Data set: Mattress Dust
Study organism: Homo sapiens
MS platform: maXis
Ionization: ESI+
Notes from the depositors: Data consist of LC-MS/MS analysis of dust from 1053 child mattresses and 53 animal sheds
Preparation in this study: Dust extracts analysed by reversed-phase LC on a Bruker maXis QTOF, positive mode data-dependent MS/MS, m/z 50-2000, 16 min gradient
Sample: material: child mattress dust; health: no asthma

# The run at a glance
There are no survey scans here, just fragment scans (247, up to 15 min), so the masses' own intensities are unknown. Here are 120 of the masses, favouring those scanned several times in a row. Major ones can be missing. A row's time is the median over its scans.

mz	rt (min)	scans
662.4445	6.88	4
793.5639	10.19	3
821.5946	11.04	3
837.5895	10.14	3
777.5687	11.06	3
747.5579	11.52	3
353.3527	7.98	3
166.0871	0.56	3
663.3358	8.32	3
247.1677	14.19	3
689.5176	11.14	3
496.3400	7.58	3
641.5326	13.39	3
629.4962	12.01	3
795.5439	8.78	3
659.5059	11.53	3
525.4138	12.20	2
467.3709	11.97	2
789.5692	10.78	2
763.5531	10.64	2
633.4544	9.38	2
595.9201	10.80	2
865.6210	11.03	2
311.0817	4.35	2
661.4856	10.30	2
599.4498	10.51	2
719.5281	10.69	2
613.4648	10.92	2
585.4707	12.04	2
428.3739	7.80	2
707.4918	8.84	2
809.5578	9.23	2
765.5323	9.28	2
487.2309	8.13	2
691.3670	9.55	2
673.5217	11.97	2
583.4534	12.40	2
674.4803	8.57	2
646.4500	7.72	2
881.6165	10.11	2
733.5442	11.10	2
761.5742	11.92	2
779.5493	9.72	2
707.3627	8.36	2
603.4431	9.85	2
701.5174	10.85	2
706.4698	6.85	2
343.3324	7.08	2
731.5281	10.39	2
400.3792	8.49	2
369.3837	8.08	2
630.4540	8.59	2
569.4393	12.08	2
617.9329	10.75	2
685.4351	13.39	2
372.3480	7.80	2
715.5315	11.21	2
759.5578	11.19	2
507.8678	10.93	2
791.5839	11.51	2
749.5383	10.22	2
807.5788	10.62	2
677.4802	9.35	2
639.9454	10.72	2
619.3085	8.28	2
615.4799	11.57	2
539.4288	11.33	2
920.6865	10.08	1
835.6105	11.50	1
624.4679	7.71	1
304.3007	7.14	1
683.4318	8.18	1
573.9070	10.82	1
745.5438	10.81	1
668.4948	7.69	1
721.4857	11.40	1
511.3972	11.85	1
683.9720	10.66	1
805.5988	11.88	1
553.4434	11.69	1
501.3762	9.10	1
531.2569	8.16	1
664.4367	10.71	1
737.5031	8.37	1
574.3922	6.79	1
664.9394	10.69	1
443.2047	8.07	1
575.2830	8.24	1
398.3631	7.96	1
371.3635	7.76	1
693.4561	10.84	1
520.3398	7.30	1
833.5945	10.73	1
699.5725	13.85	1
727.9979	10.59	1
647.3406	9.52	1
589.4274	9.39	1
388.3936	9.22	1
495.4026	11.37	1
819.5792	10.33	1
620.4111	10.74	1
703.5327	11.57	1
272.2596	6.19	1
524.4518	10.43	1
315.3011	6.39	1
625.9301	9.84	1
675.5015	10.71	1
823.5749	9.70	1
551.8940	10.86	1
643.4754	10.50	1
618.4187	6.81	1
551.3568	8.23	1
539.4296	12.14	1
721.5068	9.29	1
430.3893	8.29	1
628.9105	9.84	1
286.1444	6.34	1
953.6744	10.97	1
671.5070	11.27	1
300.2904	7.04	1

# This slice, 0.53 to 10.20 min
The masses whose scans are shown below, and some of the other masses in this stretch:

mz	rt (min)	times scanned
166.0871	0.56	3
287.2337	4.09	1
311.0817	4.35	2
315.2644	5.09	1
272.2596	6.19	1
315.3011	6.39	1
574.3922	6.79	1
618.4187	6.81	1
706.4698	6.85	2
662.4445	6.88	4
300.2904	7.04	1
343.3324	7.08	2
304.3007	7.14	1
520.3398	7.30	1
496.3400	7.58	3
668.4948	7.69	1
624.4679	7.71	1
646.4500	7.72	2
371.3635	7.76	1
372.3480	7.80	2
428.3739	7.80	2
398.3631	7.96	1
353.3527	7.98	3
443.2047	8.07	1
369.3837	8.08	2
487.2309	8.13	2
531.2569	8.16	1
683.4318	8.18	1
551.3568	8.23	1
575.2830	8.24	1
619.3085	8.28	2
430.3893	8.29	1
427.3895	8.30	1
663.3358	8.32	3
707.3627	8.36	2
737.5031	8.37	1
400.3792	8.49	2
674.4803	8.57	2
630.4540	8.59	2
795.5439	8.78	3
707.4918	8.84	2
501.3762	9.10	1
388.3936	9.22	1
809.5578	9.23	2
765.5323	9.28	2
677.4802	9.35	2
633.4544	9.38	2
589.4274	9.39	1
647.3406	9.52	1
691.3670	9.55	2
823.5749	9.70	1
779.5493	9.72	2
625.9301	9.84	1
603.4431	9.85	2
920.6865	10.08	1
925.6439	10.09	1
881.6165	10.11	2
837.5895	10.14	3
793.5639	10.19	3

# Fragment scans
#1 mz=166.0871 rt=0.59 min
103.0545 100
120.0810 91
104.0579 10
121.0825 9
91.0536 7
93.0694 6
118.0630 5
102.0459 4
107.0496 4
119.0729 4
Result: Tentatively Phenylalanine, NC(Cc1ccccc1)C(=O)O (C9H11NO2, [M+H]+).
Peak assignments:
- 120.0810: C8H10N+
- 103.0545: C8H7+
- 93.0694: C7H9+
- 91.0536: C7H7+
Structure candidates for C9H11NO2 [M+H]+, most likely first:
- Phenylalanine, NC(Cc1ccccc1)C(=O)O: 67%
- something else: 33%

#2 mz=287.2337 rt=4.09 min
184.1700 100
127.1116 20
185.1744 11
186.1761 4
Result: Likely carboxymethyl-dimethyl-[3-(octanoylamino)propyl]azanium, CCCCCCCC(=O)NCCC[N+](C)(C)CC(=O)[O-] (C15H30N2O3, [M+H]+).
Peak assignments:
- 184.1700: C11H22NO+ (piece *CCCNC(=O)CCCCCCC)
- 127.1116: C8H15O+ (piece *C(=O)CCCCCCC)
Structure candidates for C15H30N2O3 [M+H]+, most likely first:
- carboxymethyl-dimethyl-[3-(octanoylamino)propyl]azanium, CCCCCCCC(=O)NCCC[N+](C)(C)CC(=O)[O-]: 82%
- something else: 18%

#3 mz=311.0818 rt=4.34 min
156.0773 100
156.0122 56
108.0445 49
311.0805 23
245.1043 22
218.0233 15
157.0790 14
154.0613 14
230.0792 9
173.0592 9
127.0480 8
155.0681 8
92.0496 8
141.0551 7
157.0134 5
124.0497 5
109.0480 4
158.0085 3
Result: Likely Sulfadimethoxine, COc1cc(NS(=O)(=O)c2ccc(N)cc2)nc(OC)n1 (C12H14N4O4S, [M+H]+). Likely class: Benzene and substituted derivatives.
Peak assignments:
- 311.0805: C12H15N4O4S+ precursor
- 245.1043: C12H13N4O2+
- 218.0233: C6H8N3O4S+ (piece *S(=O)(=O)Nc1cc(OC)nc(OC)n1)
- 156.0773: C6H10N3O2+ (piece *Nc1cc(OC)nc(OC)n1)
- 156.0122: C6H6NO2S+ (piece *S(=O)(=O)c1ccc(N)cc1)
- 154.0613: C6H8N3O2+ (piece *Nc1cc(OC)nc(OC)n1)
- 141.0551: C7H9O3+
- 124.0497: C5H6N3O+
- 108.0445: C6H6NO+
- 92.0496: C6H6N+ (piece *c1ccc(N)cc1)
Structure candidates for C12H14N4O4S [M+H]+, most likely first:
- Sulfadimethoxine, COc1cc(NS(=O)(=O)c2ccc(N)cc2)nc(OC)n1: 79%
- sulphamoprine, COc1cc(OC)nc(NS(=O)(=O)c2ccc(N)cc2)n1: 9%
- Sulfadoxine, COc1ncnc(NS(=O)(=O)c2ccc(N)cc2)c1OC: 5%
- something else: 7%

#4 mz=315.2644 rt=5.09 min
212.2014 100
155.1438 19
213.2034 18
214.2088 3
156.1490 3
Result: Tentatively 2-[3-(decanoylamino)propyl-dimethylazaniumyl]acetate, CCCCCCCCCC(=O)NCCC[N+](C)(C)CC(=O)[O-] (C17H34N2O3, [M+H]+).
Peak assignments:
- 212.2014: C13H26NO+
- 155.1438: C10H19O+
Structure candidates for C17H34N2O3 [M+H]+, most likely first:
- 2-[3-(decanoylamino)propyl-dimethylazaniumyl]acetate, CCCCCCCCCC(=O)NCCC[N+](C)(C)CC(=O)[O-]: 54%
- something else: 46%

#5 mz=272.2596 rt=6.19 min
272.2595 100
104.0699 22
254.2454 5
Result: Likely 2-(Dodecyldimethylammonio)acetate, CCCCCCCCCCCC[N+](C)(C)CC(=O)[O-] or a close isomer (C16H33NO2, [M+H]+).
Peak assignments:
- 272.2595: C16H34NO2+ precursor
- 254.2454: C16H32NO+
- 104.0699: C4H10NO2+

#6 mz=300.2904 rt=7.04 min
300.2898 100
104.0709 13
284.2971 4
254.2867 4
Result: C18H38NO2+; most likely C18H37NO2 as [M+H]+. No structure assigned.
Peak assignments:
- 300.2898: C18H38NO2+ precursor
- 254.2867: C17H36N+
- 104.0709: C4H10NO2+

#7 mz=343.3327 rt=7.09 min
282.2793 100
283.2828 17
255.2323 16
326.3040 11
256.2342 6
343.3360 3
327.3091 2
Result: C20H43N2O2+; most likely C20H42N2O2 as [M+H]+. No structure assigned.
Peak assignments:
- 326.3040: C20H40NO2+
- 282.2793: C18H36NO+
- 255.2323: C16H31O2+

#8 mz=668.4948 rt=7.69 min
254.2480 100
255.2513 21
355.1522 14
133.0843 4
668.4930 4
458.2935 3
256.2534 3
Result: Tentative composition C34H70NO11+. A better scan would help confirm this.
Peak assignments:
- 668.4930: C34H70NO11+ precursor
- 254.2480: C16H32NO+
- 133.0843: C6H13O3+

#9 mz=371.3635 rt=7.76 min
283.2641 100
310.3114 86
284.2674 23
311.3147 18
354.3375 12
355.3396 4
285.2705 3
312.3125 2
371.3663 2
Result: C22H47N2O2+; most likely C22H46N2O2 as [M+H]+. No structure assigned.
Peak assignments:
- 371.3663: C22H47N2O2+ precursor
- 354.3375: C22H44NO2+
- 310.3114: C20H40NO+
- 283.2641: C18H35O2+

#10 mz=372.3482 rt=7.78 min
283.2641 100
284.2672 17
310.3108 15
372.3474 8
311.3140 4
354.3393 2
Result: C22H46NO3+; most likely C22H45NO3 as [M+H]+. No structure assigned.
Peak assignments:
- 372.3474: C22H46NO3+ precursor
- 310.3108: C20H40NO+
- 283.2641: C18H35O2+
Structure candidates for C22H46NO3 [M]+, most likely first:
- 2-hexadecanoyloxyethyl-(2-hydroxyethyl)-dimethylazanium, CCCCCCCCCCCCCCCC(=O)OCC[N+](C)(C)CCO: 11%
- something else: 89%

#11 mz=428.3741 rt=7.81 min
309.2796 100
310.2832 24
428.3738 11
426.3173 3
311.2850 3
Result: [M]+ of C25H50NO4; a weak lead is CCCCCCCCC=CCCCCCCCC(=O)OCC[N+](C)(CCO)CCO or something close to it.
Peak assignments:
- 428.3738: C25H50NO4+ precursor
- 309.2796: C20H37O2+

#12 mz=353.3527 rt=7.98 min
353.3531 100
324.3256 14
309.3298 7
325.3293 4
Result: C22H45N2O+; most likely C22H44N2O as [M+H]+. No structure assigned.
Peak assignments:
- 353.3531: C22H45N2O+ precursor
- 324.3256: C21H42NO+
- 309.3298: C20H41N2+
Structure candidates, most likely first:
- 2-(2-heptadecyl-4,5-dihydroimidazol-1-yl)ethanol, CCCCCCCCCCCCCCCCCC1=NCCN1CCO as [M+H]+: 43%
- CCCCCCCCCCCCCCCC1=NCC[N+]1(CC)CCO as [M]+: 4%
- something else: 53%

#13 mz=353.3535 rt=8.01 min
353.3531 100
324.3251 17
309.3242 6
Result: Tentative composition C22H45N2O+.
Peak assignments:
- 353.3531: C22H45N2O+ precursor
- 324.3251: C21H42NO+
- 309.3242: C20H41N2+
Structure candidates, most likely first:
- 2-(2-heptadecyl-4,5-dihydroimidazol-1-yl)ethanol, CCCCCCCCCCCCCCCCCC1=NCCN1CCO as [M+H]+: 22%
- 1-(2-heptadecyl-4,5-dihydroimidazol-1-yl)ethanol, CCCCCCCCCCCCCCCCCC1=NCCN1C(C)O as [M+H]+: 7%
- CCCCCCCCCCCCCCCC1=NCC[N+]1(CC)CCO as [M]+: 4%
- something else: 67%

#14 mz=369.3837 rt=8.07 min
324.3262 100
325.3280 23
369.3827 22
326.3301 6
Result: Likely Stearamidopropyl dimethylamine, CCCCCCCCCCCCCCCCCC(=O)NCCCN(C)C or a close isomer (C23H48N2O, [M+H]+). Likely class: Fatty Acyls.
Peak assignments:
- 369.3827: C23H49N2O+ precursor
- 324.3262: C21H42NO+

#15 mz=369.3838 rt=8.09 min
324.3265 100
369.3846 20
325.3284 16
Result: Likely Stearamidopropyl dimethylamine, CCCCCCCCCCCCCCCCCC(=O)NCCCN(C)C or a close isomer (C23H48N2O, [M+H]+). Likely class: Fatty Acyls.
Peak assignments:
- 369.3846: C23H49N2O+ precursor
- 324.3265: C21H42NO+

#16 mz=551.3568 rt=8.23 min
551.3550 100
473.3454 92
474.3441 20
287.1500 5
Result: Composition C29H52NaO8+; not identified further. A better scan would help confirm this.

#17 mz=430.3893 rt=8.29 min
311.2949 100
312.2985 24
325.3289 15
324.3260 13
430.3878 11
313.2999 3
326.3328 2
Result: [M]+ of C25H52NO4; a weak lead is bis(2-hydroxyethyl)-methyl-(2-octadecanoyloxyethyl)azanium, CCCCCCCCCCCCCCCCCC(=O)OCC[N+](C)(CCO)CCO or something close to it.
Peak assignments:
- 430.3878: C25H52NO4+ precursor
- 324.3260: C21H42NO+
- 311.2949: C20H39O2+

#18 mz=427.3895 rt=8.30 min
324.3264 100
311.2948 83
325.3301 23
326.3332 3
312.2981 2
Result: [M+H]+ of C25H50N2O3; a weak lead is carboxymethyl-dimethyl-[3-(octadecanoylamino)propyl]azanium, CCCCCCCCCCCCCCCCCC(=O)NCCC[N+](C)(C)CC(=O)[O-] or something close to it.
Peak assignments:
- 324.3264: C21H42NO+
- 311.2948: C20H39O2+

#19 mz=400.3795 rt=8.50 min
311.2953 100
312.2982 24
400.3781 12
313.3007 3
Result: [M]+ of C24H50NO3; a weak lead is 2-hydroxyethyl-dimethyl-(2-octadecanoyloxyethyl)azanium, CCCCCCCCCCCCCCCCCC(=O)OCC[N+](C)(C)CCO or something close to it.
Peak assignments:
- 400.3781: C24H50NO3+ precursor
- 311.2953: C20H39O2+

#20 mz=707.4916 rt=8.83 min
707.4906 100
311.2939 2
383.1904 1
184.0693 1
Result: C35H72NaO12+; most likely C35H72O12 as [M+Na]+. No structure assigned. Likely class: Organooxygen compounds. This ion alone may not settle the call.
Peak assignments:
- 707.4906: C35H72NaO12+ precursor
- 383.1904: C16H31O10+
- 311.2939: C20H39O2+

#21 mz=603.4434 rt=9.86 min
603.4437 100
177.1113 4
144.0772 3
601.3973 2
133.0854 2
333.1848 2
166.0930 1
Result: C31H64NaO9+; most likely C31H64O9 as [M+Na]+. No structure assigned. A better scan would help confirm this.
Peak assignments:
- 603.4437: C31H64NaO9+ precursor
- 333.1848: C14H30NaO7+
Structure candidates for C31H64O9 [M+Na]+, most likely first:
- CCCCCCCCCCCCCOCCOCCOCCOCCOCCOCCOCCOCCOCC: 12%
- CCCCCCCCCCCCCCCOCCOCCOCCOCCOCCOCCOCCOCCO: 4%
- CCCCCCCCCCCCOCC(C)OCC(C)OCC(C)OCCOCCOCCOCCOCCO: 3%
- something else: 81%

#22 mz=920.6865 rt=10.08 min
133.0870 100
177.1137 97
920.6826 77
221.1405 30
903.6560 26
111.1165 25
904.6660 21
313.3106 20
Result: Tentative composition C46H98NO16+.
Peak assignments:
- 920.6826: C46H98NO16+ precursor
- 904.6660: C45H94NO16+
- 903.6560: C46H95O16+
- 313.3106: C20H41O2+
- 177.1137: C8H17O4+
- 133.0870: C6H13O3+
- 111.1165: C8H15+

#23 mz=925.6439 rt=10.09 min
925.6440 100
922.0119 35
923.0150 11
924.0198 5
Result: Tentative composition C46H94NaO16+. This ion alone may not settle the call.

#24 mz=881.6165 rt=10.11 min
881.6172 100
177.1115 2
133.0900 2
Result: [M+Na]+ of C44H90O15; a weak lead is CCCCCCCCCCCCCCCCOCCOCCOCCOCCOCCOCCOCCOCCOCCOCCOCCOCCOCCOCCO or something close to it. This ion alone may not settle the call.
Peak assignments:
- 881.6172: C44H90NaO15+ precursor
- 177.1115: C8H17O4+

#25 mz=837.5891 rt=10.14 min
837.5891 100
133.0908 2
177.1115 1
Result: Tentative composition C42H86NaO14+. This ion alone may not settle the call.

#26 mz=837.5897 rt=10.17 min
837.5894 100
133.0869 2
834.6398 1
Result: C42H86NaO14+; most likely C42H86O14 as [M+Na]+. No structure assigned. This ion alone may not settle the call.
Peak assignments:
- 837.5894: C42H86NaO14+ precursor
- 133.0869: C6H13O3+

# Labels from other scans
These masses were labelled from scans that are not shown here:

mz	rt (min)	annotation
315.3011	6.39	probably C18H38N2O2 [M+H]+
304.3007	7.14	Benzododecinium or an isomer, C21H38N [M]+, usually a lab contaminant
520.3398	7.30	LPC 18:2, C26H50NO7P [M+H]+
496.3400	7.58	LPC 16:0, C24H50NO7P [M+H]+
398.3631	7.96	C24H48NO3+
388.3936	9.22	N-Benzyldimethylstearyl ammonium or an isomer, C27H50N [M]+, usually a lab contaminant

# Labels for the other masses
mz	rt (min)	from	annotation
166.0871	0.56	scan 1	tentatively Phenylalanine, C9H11NO2 [M+H]+
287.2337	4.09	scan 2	likely carboxymethyl-dimethyl-[3-(octanoylamino)propyl]azanium, C15H30N2O3 [M+H]+, usually a lab contaminant
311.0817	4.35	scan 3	likely Sulfadimethoxine, C12H14N4O4S [M+H]+, often an added standard
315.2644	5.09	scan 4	tentatively 2-[3-(decanoylamino)propyl-dimethylazaniumyl]acetate, C17H34N2O3 [M+H]+, usually a lab contaminant
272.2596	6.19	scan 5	likely 2-(Dodecyldimethylammonio)acetate or an isomer, C16H33NO2 [M+H]+, usually a lab contaminant
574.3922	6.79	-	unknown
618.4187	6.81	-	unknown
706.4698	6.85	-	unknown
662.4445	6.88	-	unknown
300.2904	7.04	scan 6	probably C18H37NO2 [M+H]+
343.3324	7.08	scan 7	probably C20H42N2O2 [M+H]+
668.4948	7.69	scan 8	tentatively C34H70NO11+
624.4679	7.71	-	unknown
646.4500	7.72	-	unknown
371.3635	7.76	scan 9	probably C22H46N2O2 [M+H]+
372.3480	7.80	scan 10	probably C22H45NO3 [M+H]+
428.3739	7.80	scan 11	tentatively CCCCCCCCC=CCCCCCCCC(=O)OCC[N+](C)(CCO)CCO or an isomer, C25H50NO4 [M]+, usually a lab contaminant
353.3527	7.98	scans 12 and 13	probably C22H44N2O [M+H]+
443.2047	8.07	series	likely an ethoxylated polymer, in a series 44.026 Da apart in neutral mass
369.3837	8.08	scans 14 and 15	likely Stearamidopropyl dimethylamine or an isomer, C23H48N2O [M+H]+, usually a lab contaminant
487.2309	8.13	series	likely an ethoxylated polymer, in a series 44.026 Da apart in neutral mass
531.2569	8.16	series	likely an ethoxylated polymer, in a series 44.026 Da apart in neutral mass
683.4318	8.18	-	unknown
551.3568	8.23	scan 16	probably C29H52NaO8+
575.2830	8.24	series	likely an ethoxylated polymer, in a series 44.026 Da apart in neutral mass
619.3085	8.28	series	likely an ethoxylated polymer, in a series 44.026 Da apart in neutral mass
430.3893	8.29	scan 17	tentatively bis(2-hydroxyethyl)-methyl-(2-octadecanoyloxyethyl)azanium or an isomer, C25H52NO4 [M]+, usually a lab contaminant
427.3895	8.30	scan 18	tentatively carboxymethyl-dimethyl-[3-(octadecanoylamino)propyl]azanium or an isomer, C25H50N2O3 [M+H]+, usually a lab contaminant
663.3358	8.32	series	likely an ethoxylated polymer, in a series 44.026 Da apart in neutral mass
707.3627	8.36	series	likely an ethoxylated polymer, in a series 44.026 Da apart in neutral mass
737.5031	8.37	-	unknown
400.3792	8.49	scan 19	tentatively 2-hydroxyethyl-dimethyl-(2-octadecanoyloxyethyl)azanium or an isomer, C24H50NO3 [M]+, usually a lab contaminant
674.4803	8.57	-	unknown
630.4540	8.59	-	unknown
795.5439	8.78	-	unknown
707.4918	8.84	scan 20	probably C35H72O12 [M+Na]+
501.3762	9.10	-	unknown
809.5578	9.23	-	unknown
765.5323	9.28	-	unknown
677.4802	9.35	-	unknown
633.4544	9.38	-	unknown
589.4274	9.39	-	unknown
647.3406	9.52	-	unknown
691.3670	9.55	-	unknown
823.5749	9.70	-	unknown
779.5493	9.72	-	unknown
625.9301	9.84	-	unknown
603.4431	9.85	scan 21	probably C31H64O9 [M+Na]+
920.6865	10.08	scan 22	tentatively C46H98NO16+
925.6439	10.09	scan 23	tentatively C46H94NaO16+
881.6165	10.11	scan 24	tentatively CCCCCCCCCCCCCCCCOCCOCCOCCOCCOCCOCCOCCOCCOCCOCCOCCOCCOCCOCCO or an isomer, C44H90O15 [M+Na]+, usually a lab contaminant
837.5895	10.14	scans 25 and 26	probably C42H86O14 [M+Na]+
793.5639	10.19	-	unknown